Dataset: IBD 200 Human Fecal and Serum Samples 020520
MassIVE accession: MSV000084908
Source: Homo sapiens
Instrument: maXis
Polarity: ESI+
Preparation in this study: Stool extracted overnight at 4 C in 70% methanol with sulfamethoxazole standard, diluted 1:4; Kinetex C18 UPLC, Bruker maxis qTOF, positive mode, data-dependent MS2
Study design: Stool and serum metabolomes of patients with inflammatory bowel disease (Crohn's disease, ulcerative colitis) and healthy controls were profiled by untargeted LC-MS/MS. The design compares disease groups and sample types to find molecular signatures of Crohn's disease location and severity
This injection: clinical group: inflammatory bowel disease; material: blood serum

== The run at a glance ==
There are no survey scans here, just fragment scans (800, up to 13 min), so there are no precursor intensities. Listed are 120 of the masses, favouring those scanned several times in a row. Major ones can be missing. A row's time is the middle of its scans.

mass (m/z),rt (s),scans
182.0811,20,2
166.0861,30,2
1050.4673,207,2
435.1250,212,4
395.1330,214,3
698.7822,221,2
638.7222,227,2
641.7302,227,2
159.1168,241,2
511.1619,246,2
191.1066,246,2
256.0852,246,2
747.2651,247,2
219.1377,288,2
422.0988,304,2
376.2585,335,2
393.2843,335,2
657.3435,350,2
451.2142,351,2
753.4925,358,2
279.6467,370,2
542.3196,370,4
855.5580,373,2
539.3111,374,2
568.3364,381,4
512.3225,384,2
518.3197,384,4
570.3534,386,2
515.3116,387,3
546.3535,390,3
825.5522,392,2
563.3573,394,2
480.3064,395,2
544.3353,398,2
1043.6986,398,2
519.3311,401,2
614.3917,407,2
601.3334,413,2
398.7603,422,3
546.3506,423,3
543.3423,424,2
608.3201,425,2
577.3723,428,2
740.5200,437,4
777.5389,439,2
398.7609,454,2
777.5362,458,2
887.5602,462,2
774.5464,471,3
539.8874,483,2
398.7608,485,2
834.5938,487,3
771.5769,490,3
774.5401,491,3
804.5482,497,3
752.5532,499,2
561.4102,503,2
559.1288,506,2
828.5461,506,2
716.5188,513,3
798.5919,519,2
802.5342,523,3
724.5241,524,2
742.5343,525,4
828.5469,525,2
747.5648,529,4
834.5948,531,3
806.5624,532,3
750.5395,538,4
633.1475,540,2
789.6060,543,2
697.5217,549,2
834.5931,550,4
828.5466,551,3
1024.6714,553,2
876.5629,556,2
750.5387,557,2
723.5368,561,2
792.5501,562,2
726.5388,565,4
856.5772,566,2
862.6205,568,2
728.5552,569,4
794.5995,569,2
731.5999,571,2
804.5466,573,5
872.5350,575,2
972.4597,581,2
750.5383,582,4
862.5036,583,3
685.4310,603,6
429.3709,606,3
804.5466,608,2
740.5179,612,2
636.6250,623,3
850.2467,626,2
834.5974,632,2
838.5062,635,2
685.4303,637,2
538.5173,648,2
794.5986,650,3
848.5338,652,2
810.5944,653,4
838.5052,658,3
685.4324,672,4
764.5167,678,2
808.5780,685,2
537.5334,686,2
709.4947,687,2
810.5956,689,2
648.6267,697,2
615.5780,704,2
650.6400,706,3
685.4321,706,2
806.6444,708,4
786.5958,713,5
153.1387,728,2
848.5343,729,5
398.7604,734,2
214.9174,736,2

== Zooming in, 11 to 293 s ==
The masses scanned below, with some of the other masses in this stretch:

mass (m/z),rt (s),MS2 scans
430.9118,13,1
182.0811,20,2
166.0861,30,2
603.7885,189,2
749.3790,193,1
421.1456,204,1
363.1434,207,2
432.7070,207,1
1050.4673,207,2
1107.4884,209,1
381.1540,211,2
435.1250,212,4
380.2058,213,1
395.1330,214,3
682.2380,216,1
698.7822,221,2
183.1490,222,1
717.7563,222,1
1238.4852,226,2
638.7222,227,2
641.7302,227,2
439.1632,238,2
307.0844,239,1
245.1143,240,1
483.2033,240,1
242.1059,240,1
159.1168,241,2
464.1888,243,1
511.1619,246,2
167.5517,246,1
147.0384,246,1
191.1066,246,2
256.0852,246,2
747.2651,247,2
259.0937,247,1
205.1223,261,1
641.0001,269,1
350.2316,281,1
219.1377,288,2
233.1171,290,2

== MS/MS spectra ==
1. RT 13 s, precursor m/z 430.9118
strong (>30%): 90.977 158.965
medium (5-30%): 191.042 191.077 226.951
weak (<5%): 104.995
Reads as salt cluster ion. Confidence 0.84.

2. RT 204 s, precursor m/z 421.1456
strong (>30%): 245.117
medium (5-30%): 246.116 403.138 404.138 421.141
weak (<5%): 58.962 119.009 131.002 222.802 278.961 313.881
Mass differences fit H2O to 403.138, C6H8O6 to 245.117.

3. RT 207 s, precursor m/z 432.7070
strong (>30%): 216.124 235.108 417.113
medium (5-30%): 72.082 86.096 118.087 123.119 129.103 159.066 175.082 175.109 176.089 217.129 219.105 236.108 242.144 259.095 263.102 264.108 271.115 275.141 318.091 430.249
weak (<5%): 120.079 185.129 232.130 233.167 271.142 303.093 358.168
Low-mass fragments fit 118.087 C5H12NO2+, 86.096 C5H12N+, 72.082 C4H10N+.

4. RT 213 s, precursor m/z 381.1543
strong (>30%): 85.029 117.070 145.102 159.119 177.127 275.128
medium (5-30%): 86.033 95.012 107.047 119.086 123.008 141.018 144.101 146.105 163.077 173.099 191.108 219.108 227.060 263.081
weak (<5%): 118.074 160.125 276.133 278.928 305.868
Low-mass fragments fit 145.102 C11H13+, 119.086 C9H11+, 117.070 C9H9+, 85.029 C4H5O2+.

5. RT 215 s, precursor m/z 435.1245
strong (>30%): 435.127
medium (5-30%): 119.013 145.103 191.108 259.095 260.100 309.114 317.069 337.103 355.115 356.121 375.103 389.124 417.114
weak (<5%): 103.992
Tentative composition C19H24NaO10+. The call may need more than this one scan.

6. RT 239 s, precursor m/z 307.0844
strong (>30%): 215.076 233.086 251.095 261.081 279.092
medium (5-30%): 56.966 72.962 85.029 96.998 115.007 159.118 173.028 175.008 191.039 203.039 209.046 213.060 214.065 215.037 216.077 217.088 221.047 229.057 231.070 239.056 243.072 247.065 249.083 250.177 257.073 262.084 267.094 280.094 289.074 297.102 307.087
Mass differences fit CO to 279.092, CH2O2 to 261.081, CH2O2 + H2O to 243.072, C2H2O3 to 233.086. Formula candidates: C13H15N4O3S+, score 0.71. The first would be C13H14N4O3S as [M+H]+. Assuming C13H15N4O3S+: peaks explained: 279.092 C12H15N4O2S+, 261.081 C12H13N4OS+, 257.073 C9H13N4O3S+, 249.083 C11H13N4OS+, 243.072 C12H11N4S+, 233.086 C11H13N4S+, 231.070 C11H11N4S+, 213.060 C10H13O3S+, 203.039 C9H7N4S+, 191.039 C8H7N4S+, 173.028 C7H9O3S+, 85.029 C4H5O2+.

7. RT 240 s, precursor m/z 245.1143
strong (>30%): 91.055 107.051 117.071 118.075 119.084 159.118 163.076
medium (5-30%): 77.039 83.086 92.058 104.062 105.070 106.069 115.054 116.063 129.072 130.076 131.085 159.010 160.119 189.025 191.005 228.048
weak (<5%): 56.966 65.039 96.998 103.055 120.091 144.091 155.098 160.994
[M+Na]+ of C13H18O3; best candidate, uncertain: 2-Hydroxyibuprofen, CC(C(=O)O)c1ccc(CC(C)(C)O)cc1. Confidence 0.58. Class: Phenylpropanoic acids.
Assigned peaks: 77.039 C6H5+; 83.086 C6H11+; 91.055 C7H7+; 103.055 C8H7+; 105.070 C8H9+; 115.054 C9H7+; 116.063 C9H8+•; 117.071 C9H9+; 159.118 C12H15+ (CH3NaO3 lost); 163.076 C10H11O2+ (C3H7NaO lost)
Possible structures for C13H18O3 [M+Na]+ (probability): 2-Hydroxyibuprofen, CC(C(=O)O)c1ccc(CC(C)(C)O)cc1 58%; none of these 42%

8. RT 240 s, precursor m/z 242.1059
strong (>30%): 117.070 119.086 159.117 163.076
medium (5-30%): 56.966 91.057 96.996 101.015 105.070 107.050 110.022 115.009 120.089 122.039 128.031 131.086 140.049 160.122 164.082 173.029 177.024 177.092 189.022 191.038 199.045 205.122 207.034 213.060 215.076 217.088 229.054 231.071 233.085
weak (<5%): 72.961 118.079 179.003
Low-mass fragments fit 131.086 C10H11+, 119.086 C9H11+, 117.070 C9H9+, 107.050 C7H7O+, 105.070 C8H9+.

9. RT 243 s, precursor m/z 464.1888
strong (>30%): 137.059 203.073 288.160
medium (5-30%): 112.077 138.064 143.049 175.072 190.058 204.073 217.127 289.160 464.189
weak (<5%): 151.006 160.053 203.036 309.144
Mass differences fit C6H8O6 to 288.160. Low-mass fragments fit 112.077 C6H10NO+.

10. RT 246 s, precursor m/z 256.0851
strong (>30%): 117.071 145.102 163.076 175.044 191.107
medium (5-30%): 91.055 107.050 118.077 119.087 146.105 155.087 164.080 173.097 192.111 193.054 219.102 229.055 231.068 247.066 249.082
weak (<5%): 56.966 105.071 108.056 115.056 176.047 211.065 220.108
Low-mass fragments fit 119.087 C9H11+, 117.071 C9H9+, 107.050 C7H7O+, 91.055 C7H7+.

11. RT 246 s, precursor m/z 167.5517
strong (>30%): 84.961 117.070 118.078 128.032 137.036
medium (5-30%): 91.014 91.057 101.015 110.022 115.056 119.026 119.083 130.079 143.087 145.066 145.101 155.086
No annotation.

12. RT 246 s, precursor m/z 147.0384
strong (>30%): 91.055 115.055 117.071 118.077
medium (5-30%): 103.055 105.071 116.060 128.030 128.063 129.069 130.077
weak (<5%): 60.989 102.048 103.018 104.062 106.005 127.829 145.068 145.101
Unassigned.

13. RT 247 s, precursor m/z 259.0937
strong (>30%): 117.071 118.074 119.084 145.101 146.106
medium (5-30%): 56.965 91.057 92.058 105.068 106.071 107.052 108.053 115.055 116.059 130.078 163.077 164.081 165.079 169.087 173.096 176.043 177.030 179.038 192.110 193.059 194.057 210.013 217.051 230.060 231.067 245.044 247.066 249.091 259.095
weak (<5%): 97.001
[M+Na]+ of C13H16O4; best candidate, uncertain: Ibuprofen carboxy acid, CC(Cc1ccc(C(C)C(=O)O)cc1)C(=O)O. Confidence 0.52.
Assigned peaks: 115.055 C9H7+; 117.071 C9H9+; 130.078 C10H10+•; 145.101 C11H13+; 163.077 C10H11O2+ (C3H5NaO2 lost); 169.087 C9H13O3+ (C4H3NaO lost); 173.096 C12H13O+ (CH3NaO3 lost); 259.095 C13H16NaO4+ (precursor)
Possible structures for C13H16O4 [M+Na]+ (probability): Ibuprofen carboxy acid, CC(Cc1ccc(C(C)C(=O)O)cc1)C(=O)O 52%; none of these 48%

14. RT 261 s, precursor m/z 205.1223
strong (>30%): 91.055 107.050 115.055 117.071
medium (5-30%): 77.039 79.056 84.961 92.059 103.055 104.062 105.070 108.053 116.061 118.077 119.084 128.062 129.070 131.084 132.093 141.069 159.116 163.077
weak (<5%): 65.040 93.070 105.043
Likely 2-Hydroxyibuprofen, CC(C(=O)O)c1ccc(CC(C)(C)O)cc1 (C13H18O3, [M+H-H2O]+). Confidence 0.88. Class: Phenylpropanoic acids.
Assigned peaks: 65.040 C5H5+; 77.039 C6H5+ phenyl; 91.055 C7H7+ benzyl/tropylium; 103.055 C8H7+; 105.070 C8H9+; 107.050 C7H7O+ (C6H10O lost); 115.055 C9H7+ (C4H10O2 lost); 117.071 C9H9+ (C4H8O2 lost); 129.070 C10H9+ (C3H8O2 lost); 163.077 C10H11O2+ (C3H6 lost)
Possible structures for C13H18O3 [M+H-H2O]+ (probability): 2-Hydroxyibuprofen, CC(C(=O)O)c1ccc(CC(C)(C)O)cc1 88%; none of these 12%

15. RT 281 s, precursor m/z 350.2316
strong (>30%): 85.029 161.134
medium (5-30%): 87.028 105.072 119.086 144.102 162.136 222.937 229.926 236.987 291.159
Likely formula C20H31NO4 ([M+H]+, ion C20H32NO4+). Confidence 0.75. Class: Fatty Acyls.
Assigned peaks: 85.029 C4H5O2+; 119.086 C9H11+; 144.102 C7H14NO2+; 161.134 C12H17+; 291.159 C17H23O4+ (C3H9N lost)
Possible structures for C20H31NO4 [M+H]+ (probability): CC(C)Cc1ccc(C(C)C(=O)OC(CC(=O)[O-])C[N+](C)(C)C)cc1 (in silico) 15%; none of these 85%

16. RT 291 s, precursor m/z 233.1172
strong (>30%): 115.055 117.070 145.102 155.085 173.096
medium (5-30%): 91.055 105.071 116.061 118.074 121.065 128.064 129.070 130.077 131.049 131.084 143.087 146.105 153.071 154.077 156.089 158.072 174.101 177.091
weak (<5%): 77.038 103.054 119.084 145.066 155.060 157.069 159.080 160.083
Likely formula C14H16O3 ([M+H]+, ion C14H17O3+). Confidence 0.84.
Assigned peaks: 91.055 C7H7+; 105.071 C8H9+; 115.055 C9H7+; 117.070 C9H9+; 121.065 C8H9O+; 129.070 C10H9+; 130.077 C10H10+•; 143.087 C11H11+ (C3H6O3 lost); 145.066 C10H9O+ (C4H8O2 lost); 145.102 C11H13+ (C3H4O3 lost); 153.071 C12H9+; 155.085 C12H11+ (C2H6O3 lost); 177.091 C11H13O2+ (C3H4O lost)

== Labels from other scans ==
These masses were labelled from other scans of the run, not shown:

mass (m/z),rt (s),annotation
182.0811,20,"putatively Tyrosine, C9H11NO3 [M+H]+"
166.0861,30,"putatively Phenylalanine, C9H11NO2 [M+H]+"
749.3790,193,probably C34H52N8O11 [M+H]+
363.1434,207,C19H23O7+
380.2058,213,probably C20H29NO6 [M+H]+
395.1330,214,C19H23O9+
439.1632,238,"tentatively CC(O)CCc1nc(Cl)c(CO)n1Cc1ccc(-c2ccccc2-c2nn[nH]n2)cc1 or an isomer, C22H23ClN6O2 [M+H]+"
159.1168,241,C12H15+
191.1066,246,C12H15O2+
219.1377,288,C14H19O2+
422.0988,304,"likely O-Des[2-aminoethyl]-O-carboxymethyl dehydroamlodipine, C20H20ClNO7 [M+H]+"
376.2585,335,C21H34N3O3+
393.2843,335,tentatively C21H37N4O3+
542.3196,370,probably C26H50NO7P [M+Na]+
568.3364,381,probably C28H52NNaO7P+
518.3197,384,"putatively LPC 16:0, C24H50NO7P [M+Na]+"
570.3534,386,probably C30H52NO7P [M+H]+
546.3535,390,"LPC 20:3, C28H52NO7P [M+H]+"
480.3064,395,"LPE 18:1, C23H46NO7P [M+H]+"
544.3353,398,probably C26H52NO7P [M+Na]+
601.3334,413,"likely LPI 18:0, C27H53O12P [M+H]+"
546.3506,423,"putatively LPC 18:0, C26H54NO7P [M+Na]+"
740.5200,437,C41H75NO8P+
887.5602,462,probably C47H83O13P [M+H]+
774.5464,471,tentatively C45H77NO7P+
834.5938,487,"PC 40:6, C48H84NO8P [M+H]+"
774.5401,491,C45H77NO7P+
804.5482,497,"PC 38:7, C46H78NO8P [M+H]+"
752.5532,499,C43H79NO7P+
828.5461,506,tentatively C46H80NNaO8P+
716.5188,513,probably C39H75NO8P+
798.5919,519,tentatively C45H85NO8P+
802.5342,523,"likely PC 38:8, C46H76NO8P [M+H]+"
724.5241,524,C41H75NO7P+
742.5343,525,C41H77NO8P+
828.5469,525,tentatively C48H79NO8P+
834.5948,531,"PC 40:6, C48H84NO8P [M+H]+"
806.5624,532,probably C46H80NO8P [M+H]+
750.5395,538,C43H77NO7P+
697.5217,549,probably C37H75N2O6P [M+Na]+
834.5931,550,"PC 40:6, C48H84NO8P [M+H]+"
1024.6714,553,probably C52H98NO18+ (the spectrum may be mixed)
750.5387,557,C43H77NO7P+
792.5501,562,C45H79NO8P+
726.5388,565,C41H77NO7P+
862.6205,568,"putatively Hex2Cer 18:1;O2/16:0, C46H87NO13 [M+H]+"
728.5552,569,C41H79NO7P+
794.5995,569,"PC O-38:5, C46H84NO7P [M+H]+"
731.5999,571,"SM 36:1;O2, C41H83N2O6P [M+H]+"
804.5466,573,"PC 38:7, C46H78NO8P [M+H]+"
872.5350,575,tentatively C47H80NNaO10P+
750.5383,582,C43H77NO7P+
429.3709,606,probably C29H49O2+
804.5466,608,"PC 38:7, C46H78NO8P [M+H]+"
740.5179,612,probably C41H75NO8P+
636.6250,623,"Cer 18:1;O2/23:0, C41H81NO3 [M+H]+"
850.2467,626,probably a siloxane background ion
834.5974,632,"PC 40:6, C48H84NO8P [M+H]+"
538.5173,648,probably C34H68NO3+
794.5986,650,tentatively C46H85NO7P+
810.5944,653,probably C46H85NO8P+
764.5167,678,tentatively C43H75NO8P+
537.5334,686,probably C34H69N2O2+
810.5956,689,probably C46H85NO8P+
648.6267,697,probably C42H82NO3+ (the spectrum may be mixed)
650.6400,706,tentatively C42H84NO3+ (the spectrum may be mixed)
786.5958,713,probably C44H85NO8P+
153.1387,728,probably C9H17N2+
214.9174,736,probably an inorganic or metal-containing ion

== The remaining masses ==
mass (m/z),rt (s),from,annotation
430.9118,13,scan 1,probably a salt cluster ion
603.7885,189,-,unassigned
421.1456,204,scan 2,unassigned
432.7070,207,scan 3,unassigned
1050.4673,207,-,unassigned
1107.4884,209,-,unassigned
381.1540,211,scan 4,unassigned
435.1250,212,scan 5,tentatively C19H24NaO10+
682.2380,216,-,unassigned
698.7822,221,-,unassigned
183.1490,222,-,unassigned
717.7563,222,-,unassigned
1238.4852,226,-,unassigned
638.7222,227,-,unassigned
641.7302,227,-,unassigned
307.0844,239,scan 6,unassigned
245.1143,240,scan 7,"tentatively 2-Hydroxyibuprofen, C13H18O3 [M+Na]+"
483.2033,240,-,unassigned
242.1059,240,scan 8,unassigned
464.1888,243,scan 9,unassigned
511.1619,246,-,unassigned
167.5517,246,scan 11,unassigned
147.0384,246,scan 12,unassigned
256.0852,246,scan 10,unassigned
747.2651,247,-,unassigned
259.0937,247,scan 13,"tentatively Ibuprofen carboxy acid, C13H16O4 [M+Na]+"
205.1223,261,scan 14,"likely 2-Hydroxyibuprofen, C13H18O3 [M+H-H2O]+"
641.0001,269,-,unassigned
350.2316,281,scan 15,probably C20H31NO4 [M+H]+
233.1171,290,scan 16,probably C14H16O3 [M+H]+
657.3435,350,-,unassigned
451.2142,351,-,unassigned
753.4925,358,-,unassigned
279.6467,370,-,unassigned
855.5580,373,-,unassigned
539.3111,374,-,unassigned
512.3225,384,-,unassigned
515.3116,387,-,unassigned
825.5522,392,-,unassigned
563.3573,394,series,"likely an ethoxylated polymer, one of a series with steps of C2H4O"
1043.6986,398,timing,probably [2M+H]+ of the molecule that gives 544.3353 (C26H52NO7P)
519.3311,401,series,"likely an ethoxylated polymer, one of a series with steps of C2H4O"
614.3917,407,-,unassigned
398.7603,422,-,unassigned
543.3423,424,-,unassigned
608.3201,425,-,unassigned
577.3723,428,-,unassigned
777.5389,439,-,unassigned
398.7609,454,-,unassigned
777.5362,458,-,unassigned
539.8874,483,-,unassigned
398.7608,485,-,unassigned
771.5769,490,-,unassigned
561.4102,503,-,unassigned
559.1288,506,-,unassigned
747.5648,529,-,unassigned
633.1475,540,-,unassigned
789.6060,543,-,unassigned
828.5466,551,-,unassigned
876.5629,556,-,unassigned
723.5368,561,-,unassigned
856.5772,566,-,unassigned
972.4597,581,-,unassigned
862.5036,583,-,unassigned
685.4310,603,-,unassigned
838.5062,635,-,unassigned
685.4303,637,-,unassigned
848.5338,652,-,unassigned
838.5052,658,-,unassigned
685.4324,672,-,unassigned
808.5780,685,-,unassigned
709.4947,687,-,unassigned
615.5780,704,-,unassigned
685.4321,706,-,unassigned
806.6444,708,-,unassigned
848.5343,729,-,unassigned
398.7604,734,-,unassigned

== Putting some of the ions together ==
- At 398 s, 2 masses probably come from one molecule, C26H52NO7P: 544.3353 [M+Na]+ and 1043.6986 [2M+H]+.